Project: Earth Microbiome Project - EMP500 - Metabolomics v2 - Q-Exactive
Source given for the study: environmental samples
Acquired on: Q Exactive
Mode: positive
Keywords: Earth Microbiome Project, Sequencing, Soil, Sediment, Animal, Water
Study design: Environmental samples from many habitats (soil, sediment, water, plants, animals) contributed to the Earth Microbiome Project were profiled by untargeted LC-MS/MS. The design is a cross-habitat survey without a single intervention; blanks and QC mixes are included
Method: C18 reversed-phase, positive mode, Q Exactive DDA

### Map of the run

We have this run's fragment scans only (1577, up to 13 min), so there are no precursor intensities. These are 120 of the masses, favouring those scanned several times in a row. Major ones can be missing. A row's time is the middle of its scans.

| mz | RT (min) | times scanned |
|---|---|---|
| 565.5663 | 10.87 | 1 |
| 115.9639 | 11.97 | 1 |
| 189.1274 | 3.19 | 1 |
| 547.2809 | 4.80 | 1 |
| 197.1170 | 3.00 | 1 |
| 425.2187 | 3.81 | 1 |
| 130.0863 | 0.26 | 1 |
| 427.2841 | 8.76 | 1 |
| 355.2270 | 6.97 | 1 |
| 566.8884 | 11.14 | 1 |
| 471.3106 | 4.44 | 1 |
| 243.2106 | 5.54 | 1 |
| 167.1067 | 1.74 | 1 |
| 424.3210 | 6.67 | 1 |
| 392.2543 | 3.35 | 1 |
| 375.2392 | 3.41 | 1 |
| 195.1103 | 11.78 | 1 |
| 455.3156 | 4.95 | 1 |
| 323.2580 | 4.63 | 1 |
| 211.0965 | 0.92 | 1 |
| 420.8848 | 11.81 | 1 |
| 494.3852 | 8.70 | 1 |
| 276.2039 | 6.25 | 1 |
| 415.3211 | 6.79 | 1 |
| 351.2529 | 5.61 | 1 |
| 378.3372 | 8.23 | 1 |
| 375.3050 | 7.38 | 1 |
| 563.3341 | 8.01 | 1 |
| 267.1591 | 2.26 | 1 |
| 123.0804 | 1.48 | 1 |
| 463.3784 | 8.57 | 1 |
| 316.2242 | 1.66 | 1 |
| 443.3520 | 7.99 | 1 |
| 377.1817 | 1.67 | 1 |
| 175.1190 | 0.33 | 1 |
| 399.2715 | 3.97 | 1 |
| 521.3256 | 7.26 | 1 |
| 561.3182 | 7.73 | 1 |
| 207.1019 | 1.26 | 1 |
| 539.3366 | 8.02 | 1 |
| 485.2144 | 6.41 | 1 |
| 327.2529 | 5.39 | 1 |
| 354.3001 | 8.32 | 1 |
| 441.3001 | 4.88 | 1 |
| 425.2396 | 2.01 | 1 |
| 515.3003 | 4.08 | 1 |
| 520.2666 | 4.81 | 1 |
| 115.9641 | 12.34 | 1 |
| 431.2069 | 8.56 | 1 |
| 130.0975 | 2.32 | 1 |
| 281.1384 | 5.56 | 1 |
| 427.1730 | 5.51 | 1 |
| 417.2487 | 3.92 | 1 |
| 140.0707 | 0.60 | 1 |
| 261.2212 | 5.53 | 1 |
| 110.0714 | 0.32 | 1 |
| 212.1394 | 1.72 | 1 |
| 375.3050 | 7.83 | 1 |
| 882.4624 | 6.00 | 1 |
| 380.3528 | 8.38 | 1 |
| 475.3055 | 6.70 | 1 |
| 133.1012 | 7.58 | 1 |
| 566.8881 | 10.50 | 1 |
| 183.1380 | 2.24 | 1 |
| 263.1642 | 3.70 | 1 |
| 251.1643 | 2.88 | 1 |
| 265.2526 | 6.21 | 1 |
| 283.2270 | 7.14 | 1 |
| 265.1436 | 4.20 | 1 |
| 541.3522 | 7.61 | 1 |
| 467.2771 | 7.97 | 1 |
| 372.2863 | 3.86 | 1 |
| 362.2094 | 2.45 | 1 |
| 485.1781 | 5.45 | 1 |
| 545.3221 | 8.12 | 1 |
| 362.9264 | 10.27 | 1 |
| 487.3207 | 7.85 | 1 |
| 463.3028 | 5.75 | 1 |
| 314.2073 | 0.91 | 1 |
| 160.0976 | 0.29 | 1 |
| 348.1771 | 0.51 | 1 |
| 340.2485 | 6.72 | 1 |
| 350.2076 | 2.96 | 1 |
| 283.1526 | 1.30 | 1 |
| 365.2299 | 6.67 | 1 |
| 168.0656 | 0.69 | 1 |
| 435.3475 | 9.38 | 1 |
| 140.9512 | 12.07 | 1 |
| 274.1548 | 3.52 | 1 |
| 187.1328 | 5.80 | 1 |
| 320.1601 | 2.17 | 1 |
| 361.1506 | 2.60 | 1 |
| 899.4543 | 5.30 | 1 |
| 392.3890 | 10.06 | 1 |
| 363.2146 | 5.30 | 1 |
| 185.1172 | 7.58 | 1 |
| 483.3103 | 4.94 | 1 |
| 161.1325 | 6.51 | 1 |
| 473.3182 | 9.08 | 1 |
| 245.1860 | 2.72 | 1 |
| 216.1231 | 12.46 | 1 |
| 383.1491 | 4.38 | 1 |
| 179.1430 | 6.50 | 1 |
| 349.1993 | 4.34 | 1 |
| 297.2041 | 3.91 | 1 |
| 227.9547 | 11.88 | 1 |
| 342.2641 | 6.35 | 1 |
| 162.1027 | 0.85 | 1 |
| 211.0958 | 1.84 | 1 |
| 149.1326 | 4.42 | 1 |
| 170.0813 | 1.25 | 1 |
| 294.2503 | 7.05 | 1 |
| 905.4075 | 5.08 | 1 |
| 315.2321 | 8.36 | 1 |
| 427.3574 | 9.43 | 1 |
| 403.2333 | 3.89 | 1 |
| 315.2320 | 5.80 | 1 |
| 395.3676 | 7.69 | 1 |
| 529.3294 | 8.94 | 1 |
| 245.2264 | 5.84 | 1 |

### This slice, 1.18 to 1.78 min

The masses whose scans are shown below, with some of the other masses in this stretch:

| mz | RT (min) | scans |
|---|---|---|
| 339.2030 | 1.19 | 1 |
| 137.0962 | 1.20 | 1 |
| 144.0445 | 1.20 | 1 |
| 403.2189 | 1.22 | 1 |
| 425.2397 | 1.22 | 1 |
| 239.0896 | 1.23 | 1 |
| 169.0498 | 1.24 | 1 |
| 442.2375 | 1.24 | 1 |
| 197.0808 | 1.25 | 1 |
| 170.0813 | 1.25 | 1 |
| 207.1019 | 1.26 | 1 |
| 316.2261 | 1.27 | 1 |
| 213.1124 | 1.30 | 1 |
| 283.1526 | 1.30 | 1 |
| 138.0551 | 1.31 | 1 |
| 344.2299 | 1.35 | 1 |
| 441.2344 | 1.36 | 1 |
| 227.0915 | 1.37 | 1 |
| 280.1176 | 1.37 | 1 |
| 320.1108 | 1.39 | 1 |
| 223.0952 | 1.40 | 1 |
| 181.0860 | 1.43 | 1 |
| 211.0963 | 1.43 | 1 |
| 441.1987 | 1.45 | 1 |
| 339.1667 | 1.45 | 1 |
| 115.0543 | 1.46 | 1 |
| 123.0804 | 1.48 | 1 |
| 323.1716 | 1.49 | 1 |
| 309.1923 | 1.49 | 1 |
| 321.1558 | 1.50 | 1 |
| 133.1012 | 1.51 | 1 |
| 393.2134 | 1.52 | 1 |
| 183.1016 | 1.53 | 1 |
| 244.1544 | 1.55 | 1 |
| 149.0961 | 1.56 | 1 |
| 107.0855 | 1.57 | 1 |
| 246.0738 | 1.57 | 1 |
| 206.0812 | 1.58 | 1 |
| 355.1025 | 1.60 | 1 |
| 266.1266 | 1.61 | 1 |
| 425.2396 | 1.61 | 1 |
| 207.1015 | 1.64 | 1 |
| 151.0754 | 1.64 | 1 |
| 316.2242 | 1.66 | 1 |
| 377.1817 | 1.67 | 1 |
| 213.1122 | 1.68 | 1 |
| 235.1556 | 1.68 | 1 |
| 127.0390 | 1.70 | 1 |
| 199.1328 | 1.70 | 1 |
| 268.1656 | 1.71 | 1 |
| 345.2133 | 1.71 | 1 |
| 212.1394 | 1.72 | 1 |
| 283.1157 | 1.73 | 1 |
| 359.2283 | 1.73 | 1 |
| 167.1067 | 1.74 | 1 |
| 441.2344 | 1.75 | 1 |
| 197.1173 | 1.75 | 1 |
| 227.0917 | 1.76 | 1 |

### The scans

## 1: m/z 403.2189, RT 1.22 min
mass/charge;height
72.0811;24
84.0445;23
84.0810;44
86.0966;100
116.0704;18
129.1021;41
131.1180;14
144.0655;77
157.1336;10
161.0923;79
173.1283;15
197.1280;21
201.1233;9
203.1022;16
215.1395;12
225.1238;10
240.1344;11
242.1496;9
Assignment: Ion C17H31N4O7+, likely [M+H]+ of C17H30N4O7; structure open. (p = 0.99).
Assigned peaks:
72.0811: C4H10N+
84.0445: C4H6NO+
84.0810: C5H10N+
86.0966: C5H12N+
116.0704: C5H10NO2+
129.1021: C6H13N2O+
131.1180: C6H15N2O+
144.0655: C6H10NO3+
157.1336: C8H17N2O+
161.0923: C6H13N2O3+
173.1283: C8H17N2O2+
197.1280: C10H17N2O2+
201.1233: C9H17N2O3+
203.1022: C8H15N2O4+
215.1395: C10H19N2O3+
225.1238: C11H17N2O3+
240.1344: C11H18N3O3+
242.1496: C11H20N3O3+

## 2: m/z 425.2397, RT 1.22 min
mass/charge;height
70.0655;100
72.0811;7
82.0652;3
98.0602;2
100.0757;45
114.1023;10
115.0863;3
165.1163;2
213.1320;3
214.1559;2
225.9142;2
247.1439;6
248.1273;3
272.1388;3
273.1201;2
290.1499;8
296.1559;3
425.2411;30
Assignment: Best ion formula, uncertain: C20H33N4O6+. (p = 0.76).
Assigned peaks:
70.0655: C4H8N+
72.0811: C4H10N+
100.0757: C5H10NO+
114.1023: C5H12N3+
247.1439: C14H19N2O2+
290.1499: C15H20N3O3+
425.2411: C20H33N4O6+ (precursor)

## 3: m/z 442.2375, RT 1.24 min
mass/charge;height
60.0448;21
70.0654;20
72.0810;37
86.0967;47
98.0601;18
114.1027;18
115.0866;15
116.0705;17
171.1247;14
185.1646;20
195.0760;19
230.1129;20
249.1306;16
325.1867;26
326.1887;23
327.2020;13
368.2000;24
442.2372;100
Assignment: By mass alone: 116.0705 C5H10NO2+, 115.0866 C5H11N2O+, 114.1027 C5H12N3+, 98.0601 C5H8NO+, 86.0967 C5H12N+, 72.0810 C4H10N+, 70.0654 C4H8N+, 60.0448 C2H6NO+. Often a marker: 86.0967 (leucine or isoleucine immonium), 70.0654 (proline immonium); isomers are possible. Tentative formulas, best first: C21H36N3O5S+ 0.10.

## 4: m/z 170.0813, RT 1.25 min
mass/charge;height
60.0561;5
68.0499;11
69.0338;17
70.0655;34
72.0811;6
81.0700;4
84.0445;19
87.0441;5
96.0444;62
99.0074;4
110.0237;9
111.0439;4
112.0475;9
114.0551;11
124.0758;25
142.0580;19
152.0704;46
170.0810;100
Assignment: Ion formula C8H12NO3+; adduct and structure open. (p = 1.00).
Assigned peaks:
68.0499: C4H6N+
69.0338: C4H5O+
70.0655: C4H8N+
72.0811: C4H10N+ (C4H2O3 lost)
81.0700: C6H9+ (C2H3NO3 lost)
84.0445: C4H6NO+ (C4H6O2 lost)
87.0441: C4H7O2+ (C4H5NO lost)
96.0444: C5H6NO+ (C3H6O2 lost)
99.0074: C4H3O3+ (C4H9N lost)
110.0237: C5H4NO2+ (C3H8O lost)
111.0439: C6H7O2+ (C2H5NO lost)
114.0551: C5H8NO2+ (C3H4O lost)
124.0758: C7H10NO+ (CH2O2 lost)
152.0704: C8H10NO2+ (H2O lost)
170.0810: C8H12NO3+ (precursor)

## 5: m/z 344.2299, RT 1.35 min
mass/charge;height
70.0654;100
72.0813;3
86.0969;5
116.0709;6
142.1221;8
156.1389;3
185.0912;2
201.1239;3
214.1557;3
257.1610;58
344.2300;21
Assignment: By mass alone: 116.0709 C5H10NO2+, 86.0969 C5H12N+, 70.0654 C4H8N+. Often a marker: 70.0654 (proline immonium); isomers are possible.

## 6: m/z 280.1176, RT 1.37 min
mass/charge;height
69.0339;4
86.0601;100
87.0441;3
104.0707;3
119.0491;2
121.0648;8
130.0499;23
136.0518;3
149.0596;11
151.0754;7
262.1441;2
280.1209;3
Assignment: Ion formula C14H18NO5+; adduct and structure open. (p = 0.98).
Assigned peaks:
69.0339: C4H5O+
86.0601: C4H8NO+
121.0648: C8H9O+
130.0499: C5H8NO3+
149.0596: C9H9O2+
151.0754: C9H11O2+
280.1209: C14H18NO5+ (precursor)

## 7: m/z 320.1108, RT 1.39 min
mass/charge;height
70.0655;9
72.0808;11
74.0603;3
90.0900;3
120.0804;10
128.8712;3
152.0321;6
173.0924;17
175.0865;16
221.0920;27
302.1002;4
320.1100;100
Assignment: Best ion formula, uncertain: C14H19NNaO6+. This ion alone may not settle the call.

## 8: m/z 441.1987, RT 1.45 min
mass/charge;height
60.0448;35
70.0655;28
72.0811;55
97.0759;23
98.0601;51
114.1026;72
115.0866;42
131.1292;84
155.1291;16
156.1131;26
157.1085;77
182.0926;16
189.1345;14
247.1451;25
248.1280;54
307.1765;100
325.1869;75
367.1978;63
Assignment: Precursor loses C2H2O3 to 367.1978. By mass alone: 157.1085 C6H13N4O+, 156.1131 C7H14N3O+, 155.1291 C7H15N4+, 131.1292 C5H15N4+, 115.0866 C5H11N2O+, 114.1026 C5H12N3+, 98.0601 C5H8NO+, 97.0759 C5H9N2+, 72.0811 C4H10N+, 70.0655 C4H8N+, 60.0448 C2H6NO+. Often a marker: 70.0655 (proline immonium); isomers are possible. Tentative formulas, best first: C19H29N4O8+ 0.09.

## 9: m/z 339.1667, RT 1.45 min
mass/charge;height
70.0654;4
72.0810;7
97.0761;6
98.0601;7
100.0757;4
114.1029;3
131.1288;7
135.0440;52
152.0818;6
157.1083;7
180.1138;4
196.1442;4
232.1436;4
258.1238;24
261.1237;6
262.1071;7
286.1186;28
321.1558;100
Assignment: Ion C15H23N4O5+, likely [M+H]+ of C15H22N4O5; structure open. (p = 0.94).
Assigned peaks:
70.0654: C4H8N+
72.0810: C4H10N+
97.0761: C5H9N2+
98.0601: C5H8NO+
100.0757: C5H10NO+
131.1288: C5H15N4+
135.0440: C8H7O2+
152.0818: C7H10N3O+
157.1083: C6H13N4O+
180.1138: C9H14N3O+
196.1442: C10H18N3O+
232.1436: C13H18N3O+
258.1238: C14H16N3O2+
261.1237: C14H17N2O3+ (CH6N2O2 lost)
262.1071: C14H16NO4+ (CH7N3O lost)
286.1186: C15H16N3O3+ (2 H2O + NH3 lost)
321.1558: C15H21N4O4+ (H2O lost)

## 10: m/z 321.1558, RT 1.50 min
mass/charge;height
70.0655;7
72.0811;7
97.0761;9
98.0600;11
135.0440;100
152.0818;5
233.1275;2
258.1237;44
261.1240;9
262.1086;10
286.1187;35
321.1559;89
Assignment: Appears at about the same time as scan 9, and together they fit one molecule, C15H22N4O5, as [M+H]+ there and [M+H-H2O]+ here. So this ion is probably C15H21N4O4+.
Assigned peaks:
70.0655: C4H8N+
72.0811: C4H10N+
97.0761: C5H9N2+
98.0600: C5H8NO+
135.0440: C8H7O2+
152.0818: C7H10N3O+
258.1237: C14H16N3O2+ (CH5NO2 lost)
261.1240: C14H17N2O3+ (CH4N2O lost)
286.1187: C15H16N3O3+ (H2O + NH3 lost)
321.1559: C15H21N4O4+ (precursor)

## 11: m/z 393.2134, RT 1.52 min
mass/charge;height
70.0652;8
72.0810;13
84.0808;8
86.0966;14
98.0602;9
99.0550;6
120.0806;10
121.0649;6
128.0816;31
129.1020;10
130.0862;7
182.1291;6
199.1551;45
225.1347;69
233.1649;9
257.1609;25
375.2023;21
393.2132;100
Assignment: Ion formula C19H29N4O5+; adduct and structure open. (p = 0.99).
Assigned peaks:
70.0652: C4H8N+
72.0810: C4H10N+
84.0808: C5H10N+
86.0966: C5H12N+
98.0602: C5H8NO+
99.0550: C4H7N2O+
120.0806: C8H10N+
121.0649: C8H9O+
128.0816: C5H10N3O+
129.1020: C6H13N2O+
182.1291: C9H16N3O+
199.1551: C9H19N4O+
225.1347: C10H17N4O2+
233.1649: C14H21N2O+
257.1609: C11H21N4O3+
375.2023: C19H27N4O4+ (H2O lost)
393.2132: C19H29N4O5+ (precursor)

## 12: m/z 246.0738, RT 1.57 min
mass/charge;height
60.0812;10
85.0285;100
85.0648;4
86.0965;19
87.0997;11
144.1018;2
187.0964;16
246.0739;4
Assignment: Ion C11H13NNaO4+, likely [M+Na]+ of C11H13NO4; structure open. This ion alone may not settle the call. (p = 0.92).
Assigned peaks:
60.0812: C3H10N+
85.0285: C4H5O2+
246.0739: C11H13NNaO4+ (precursor)

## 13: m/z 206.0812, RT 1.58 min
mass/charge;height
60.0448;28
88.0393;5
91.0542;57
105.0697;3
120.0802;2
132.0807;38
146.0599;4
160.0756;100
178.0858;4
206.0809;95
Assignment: Ion formula C11H12NO3+; adduct and structure open. (p = 0.99).
Assigned peaks:
60.0448: C2H6NO+
88.0393: C3H6NO2+
91.0542: C7H7+
132.0807: C9H10N+ (C2H2O3 lost)
146.0599: C9H8NO+ (C2H4O2 lost)
160.0756: C10H10NO+ (CH2O2 lost)
178.0858: C10H12NO2+ (CO lost)
206.0809: C11H12NO3+ (precursor)
Structure candidates for C11H13NO4 [M+H-H2O]+, most likely first:
phenylacetylserine, O=C(Cc1ccccc1)NC(CO)C(=O)O, p=0.20
not listed, p=0.80

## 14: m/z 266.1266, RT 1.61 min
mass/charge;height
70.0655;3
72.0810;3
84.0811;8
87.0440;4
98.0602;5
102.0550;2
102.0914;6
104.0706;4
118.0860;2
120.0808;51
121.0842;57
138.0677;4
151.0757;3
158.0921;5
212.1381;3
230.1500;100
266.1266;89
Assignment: Precursor loses HCl to 230.1500. By mass alone: 158.0921 C6H12N3O2+, 120.0808 C8H10N+, 102.0914 C5H12NO+, 98.0602 C5H8NO+, 84.0811 C5H10N+. Often a marker: 120.0808 (phenylalanine immonium); isomers are possible.

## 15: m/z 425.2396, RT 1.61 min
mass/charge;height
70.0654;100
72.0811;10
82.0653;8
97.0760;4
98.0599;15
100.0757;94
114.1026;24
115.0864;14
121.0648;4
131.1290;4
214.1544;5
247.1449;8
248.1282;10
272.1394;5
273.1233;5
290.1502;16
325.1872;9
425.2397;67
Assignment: Best ion formula, uncertain: C20H33N4O6+. (p = 0.76).
Assigned peaks:
70.0654: C4H8N+
72.0811: C4H10N+
82.0653: C5H8N+
97.0760: C5H9N2+
98.0599: C5H8NO+
100.0757: C5H10NO+
114.1026: C5H12N3+
115.0864: C5H11N2O+
121.0648: C8H9O+
214.1544: C10H20N3O2+
247.1449: C14H19N2O2+
248.1282: C14H18NO3+
290.1502: C15H20N3O3+
325.1872: C15H25N4O4+
425.2397: C20H33N4O6+ (precursor)

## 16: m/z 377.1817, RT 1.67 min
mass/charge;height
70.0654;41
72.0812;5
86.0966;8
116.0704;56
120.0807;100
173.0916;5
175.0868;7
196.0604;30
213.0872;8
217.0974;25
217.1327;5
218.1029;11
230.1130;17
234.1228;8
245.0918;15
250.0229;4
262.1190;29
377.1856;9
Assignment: [M+H]+ of C18H24N4O5; probably Phe-Asn-Pro, NC(=O)CC(NC(=O)C(N)Cc1ccccc1)C(=O)N1CCCC1C(=O)O or a near isomer. (p = 0.75). Class: Carboxylic acids and derivatives.
Assigned peaks:
70.0654: C4H8N+
72.0812: C4H10N+
86.0966: C5H12N+
116.0704: C5H10NO2+
120.0807: C8H10N+
173.0916: C7H13N2O3+
175.0868: C10H11N2O+
196.0604: C9H10NO4+
213.0872: C9H13N2O4+
217.0974: C12H13N2O2+
217.1327: C13H17N2O+
230.1130: C9H16N3O4+
234.1228: C12H16N3O2+
245.0918: C13H13N2O3+
262.1190: C13H16N3O3+
377.1856: C18H25N4O5+ (precursor)

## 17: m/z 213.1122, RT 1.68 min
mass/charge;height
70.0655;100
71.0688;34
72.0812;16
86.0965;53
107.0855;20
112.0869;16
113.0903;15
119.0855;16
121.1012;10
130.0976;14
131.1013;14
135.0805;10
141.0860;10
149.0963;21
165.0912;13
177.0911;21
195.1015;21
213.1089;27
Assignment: Precursor loses H2O to 195.1015, 2 H2O to 177.0911, CH2O2 + H2O to 149.0963. By mass alone: 165.0912 C10H13O2+, 149.0963 C10H13O+, 135.0805 C9H11O+, 119.0855 C9H11+, 112.0869 C5H10N3+, 107.0855 C8H11+, 72.0812 C4H10N+, 70.0655 C4H8N+. Often a marker: 70.0655 (proline immonium); isomers are possible.

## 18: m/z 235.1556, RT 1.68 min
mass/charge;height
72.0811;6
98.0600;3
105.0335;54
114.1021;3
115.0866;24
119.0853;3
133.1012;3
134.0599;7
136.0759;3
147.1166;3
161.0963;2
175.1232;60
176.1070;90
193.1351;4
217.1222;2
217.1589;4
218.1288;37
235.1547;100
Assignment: Ion formula C12H19N4O+; adduct and structure open. (p = 0.94).
Assigned peaks:
72.0811: C4H10N+
105.0335: C7H5O+
115.0866: C5H11N2O+
134.0599: C8H8NO+
175.1232: C11H15N2+ (CH4N2O lost)
176.1070: C11H14NO+ (CH5N3 lost)
218.1288: C12H16N3O+ (NH3 lost)
235.1547: C12H19N4O+ (precursor)

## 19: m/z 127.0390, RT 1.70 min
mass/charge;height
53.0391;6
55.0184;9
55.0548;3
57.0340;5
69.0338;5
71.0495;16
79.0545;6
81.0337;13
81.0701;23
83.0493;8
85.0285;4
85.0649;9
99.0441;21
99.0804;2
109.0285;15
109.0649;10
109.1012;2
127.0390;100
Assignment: Ion formula C6H7O3+; adduct and structure open. (p = 0.99).
Assigned peaks:
53.0391: C4H5+ (C2H2O3 lost)
55.0184: C3H3O+ (C3H4O2 lost)
55.0548: C4H7+ (C2O3 lost)
57.0340: C3H5O+ (C3H2O2 lost)
69.0338: C4H5O+ (C2H2O2 lost)
71.0495: C4H7O+ (C2O2 lost)
81.0337: C5H5O+ (CH2O2 lost)
83.0493: C5H7O+ (CO2 lost)
85.0285: C4H5O2+ (C2H2O lost)
99.0441: C5H7O2+ (CO lost)
109.0285: C6H5O2+ (H2O lost)
127.0390: C6H7O3+ (precursor)

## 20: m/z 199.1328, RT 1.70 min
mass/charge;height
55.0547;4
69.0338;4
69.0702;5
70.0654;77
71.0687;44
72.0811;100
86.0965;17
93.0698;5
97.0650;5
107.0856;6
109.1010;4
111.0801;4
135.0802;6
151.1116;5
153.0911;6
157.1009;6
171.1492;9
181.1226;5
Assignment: By mass alone: 153.0911 C9H13O2+, 151.1116 C10H15O+, 107.0856 C8H11+, 69.0702 C5H9+.

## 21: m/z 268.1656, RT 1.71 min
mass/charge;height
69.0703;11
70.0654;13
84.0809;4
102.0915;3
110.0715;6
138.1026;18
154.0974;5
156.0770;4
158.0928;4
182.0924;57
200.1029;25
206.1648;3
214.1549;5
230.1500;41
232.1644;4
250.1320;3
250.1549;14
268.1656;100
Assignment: Ion formula C13H22N3O3+; adduct and structure open. (p = 0.95).
Assigned peaks:
69.0703: C5H9+
70.0654: C4H8N+
84.0809: C5H10N+
102.0915: C5H12NO+
110.0715: C5H8N3+
138.1026: C7H12N3+
154.0974: C7H12N3O+
156.0770: C6H10N3O2+
158.0928: C6H12N3O2+
182.0924: C8H12N3O2+ (C5H10O lost)
200.1029: C8H14N3O3+ (C5H8 lost)
206.1648: C12H20N3+ (CH2O3 lost)
214.1549: C10H20N3O2+ (C3H2O lost)
230.1500: C10H20N3O3+ (C3H2 lost)
250.1549: C13H20N3O2+ (H2O lost)
268.1656: C13H22N3O3+ (precursor)

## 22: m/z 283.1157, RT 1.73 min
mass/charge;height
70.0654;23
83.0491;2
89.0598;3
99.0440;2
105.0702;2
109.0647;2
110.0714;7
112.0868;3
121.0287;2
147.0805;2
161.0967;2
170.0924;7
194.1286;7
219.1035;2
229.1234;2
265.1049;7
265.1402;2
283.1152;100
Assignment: Precursor loses H2O to 265.1049. By mass alone: 170.0924 C7H12N3O2+, 112.0868 C5H10N3+, 110.0714 C5H8N3+, 109.0647 C7H9O+, 105.0702 C8H9+, 99.0440 C5H7O2+, 89.0598 C4H9O2+, 83.0491 C5H7O+, 70.0654 C4H8N+. Often a marker: 110.0714 (histidine immonium), 70.0654 (proline immonium); isomers are possible.

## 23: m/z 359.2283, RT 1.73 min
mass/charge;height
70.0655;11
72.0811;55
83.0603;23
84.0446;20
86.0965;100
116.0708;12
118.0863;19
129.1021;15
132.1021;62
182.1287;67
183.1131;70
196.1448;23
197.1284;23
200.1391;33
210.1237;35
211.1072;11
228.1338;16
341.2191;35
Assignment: [M+H]+ of C16H30N4O5; a weak lead is Gln-Val-Leu, CC(C)CC(NC(=O)C(NC(=O)C(N)CCC(N)=O)C(C)C)C(=O)O or something close to it. (p = 0.51).
Assigned peaks:
70.0655: C4H8N+
72.0811: C4H10N+
83.0603: C4H7N2+
84.0446: C4H6NO+
86.0965: C5H12N+
116.0708: C5H10NO2+
118.0863: C5H12NO2+
129.1021: C6H13N2O+
132.1021: C6H14NO2+
182.1287: C9H16N3O+
183.1131: C9H15N2O2+
196.1448: C10H18N3O+
197.1284: C10H17N2O2+
200.1391: C9H18N3O2+
210.1237: C10H16N3O2+
211.1072: C10H15N2O3+
228.1338: C10H18N3O3+
341.2191: C16H29N4O4+ (H2O lost)
Structure candidates for C16H30N4O5 [M+H]+, most likely first:
Gln-Val-Leu, CC(C)CC(NC(=O)C(NC(=O)C(N)CCC(N)=O)C(C)C)C(=O)O, p=0.33
Gln-Val-Ile, CCC(C)C(NC(=O)C(NC(=O)C(N)CCC(N)=O)C(C)C)C(=O)O, p=0.12
not listed, p=0.55

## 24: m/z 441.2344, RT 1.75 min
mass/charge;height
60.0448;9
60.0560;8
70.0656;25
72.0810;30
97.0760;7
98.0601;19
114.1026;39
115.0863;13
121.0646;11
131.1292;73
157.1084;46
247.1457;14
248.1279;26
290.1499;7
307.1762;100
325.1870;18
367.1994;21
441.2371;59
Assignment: By mass alone: 157.1084 C6H13N4O+, 131.1292 C5H15N4+, 121.0646 C8H9O+, 115.0863 C5H11N2O+, 114.1026 C5H12N3+, 98.0601 C5H8NO+, 97.0760 C5H9N2+, 72.0810 C4H10N+, 70.0656 C4H8N+, 60.0448 C2H6NO+. Often a marker: 70.0656 (proline immonium); isomers are possible. Tentative formulas, best first: C20H33N4O7+ 0.29.

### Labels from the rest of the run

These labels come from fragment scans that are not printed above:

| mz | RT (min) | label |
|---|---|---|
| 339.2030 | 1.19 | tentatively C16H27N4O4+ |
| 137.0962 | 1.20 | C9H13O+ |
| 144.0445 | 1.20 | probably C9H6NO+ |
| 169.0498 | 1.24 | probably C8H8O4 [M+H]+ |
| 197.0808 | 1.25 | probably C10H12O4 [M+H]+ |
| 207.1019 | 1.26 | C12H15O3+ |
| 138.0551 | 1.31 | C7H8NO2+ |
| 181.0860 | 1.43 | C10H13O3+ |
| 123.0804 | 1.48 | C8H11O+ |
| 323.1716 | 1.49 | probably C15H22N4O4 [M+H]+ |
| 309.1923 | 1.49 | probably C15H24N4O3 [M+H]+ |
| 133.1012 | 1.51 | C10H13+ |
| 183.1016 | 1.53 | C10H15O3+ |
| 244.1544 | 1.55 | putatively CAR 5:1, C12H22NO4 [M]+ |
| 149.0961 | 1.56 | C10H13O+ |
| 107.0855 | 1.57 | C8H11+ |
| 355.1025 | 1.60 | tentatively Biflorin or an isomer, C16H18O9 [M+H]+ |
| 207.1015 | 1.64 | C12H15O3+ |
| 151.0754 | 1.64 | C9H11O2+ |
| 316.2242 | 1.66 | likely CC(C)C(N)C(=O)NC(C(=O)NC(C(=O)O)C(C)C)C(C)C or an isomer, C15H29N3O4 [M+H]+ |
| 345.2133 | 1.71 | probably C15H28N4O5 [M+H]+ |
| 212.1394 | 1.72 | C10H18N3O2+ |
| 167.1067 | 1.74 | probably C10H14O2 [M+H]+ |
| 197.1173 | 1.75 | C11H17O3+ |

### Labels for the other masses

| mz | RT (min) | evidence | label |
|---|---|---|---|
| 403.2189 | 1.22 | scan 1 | probably C17H30N4O7 [M+H]+ |
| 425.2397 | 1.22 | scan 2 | tentatively C20H33N4O6+ |
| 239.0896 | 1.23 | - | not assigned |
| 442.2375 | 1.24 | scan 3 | not assigned |
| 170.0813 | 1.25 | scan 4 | C8H12NO3+ |
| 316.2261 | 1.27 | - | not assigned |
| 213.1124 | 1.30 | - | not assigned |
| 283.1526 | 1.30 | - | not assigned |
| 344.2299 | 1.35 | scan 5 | not assigned |
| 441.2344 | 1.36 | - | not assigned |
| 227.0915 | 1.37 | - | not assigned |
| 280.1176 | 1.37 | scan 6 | C14H18NO5+ |
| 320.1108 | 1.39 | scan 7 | tentatively C14H19NNaO6+ |
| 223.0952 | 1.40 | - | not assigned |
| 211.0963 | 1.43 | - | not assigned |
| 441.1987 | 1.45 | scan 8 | not assigned |
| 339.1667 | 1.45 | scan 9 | probably C15H22N4O5 [M+H]+ |
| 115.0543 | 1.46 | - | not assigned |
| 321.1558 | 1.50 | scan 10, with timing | probably [M+H-H2O]+ of the molecule that gives 339.1667 (C15H22N4O5) |
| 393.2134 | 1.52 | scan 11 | C19H29N4O5+ |
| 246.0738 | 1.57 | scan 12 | probably C11H13NO4 [M+Na]+ |
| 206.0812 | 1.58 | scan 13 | C11H12NO3+ |
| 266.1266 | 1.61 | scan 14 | not assigned |
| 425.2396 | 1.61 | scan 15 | tentatively C20H33N4O6+ |
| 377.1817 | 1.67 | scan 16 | likely Phe-Asn-Pro or an isomer, C18H24N4O5 [M+H]+ |
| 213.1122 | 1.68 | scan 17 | not assigned |
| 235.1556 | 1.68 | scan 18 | C12H19N4O+ |
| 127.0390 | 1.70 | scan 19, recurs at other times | C6H7O3+ (perhaps background, or a peak's tail) |
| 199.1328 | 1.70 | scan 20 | not assigned |
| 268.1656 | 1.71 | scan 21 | C13H22N3O3+ |
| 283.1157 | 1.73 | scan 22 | not assigned |
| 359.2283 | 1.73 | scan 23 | tentatively Gln-Val-Leu or an isomer, C16H30N4O5 [M+H]+ |
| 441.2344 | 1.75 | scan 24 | not assigned |
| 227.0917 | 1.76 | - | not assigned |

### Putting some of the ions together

- At 1.45 min, 2 masses probably come from one molecule, C15H22N4O5: 339.1667 [M+H]+ and 321.1558 [M+H-H2O]+.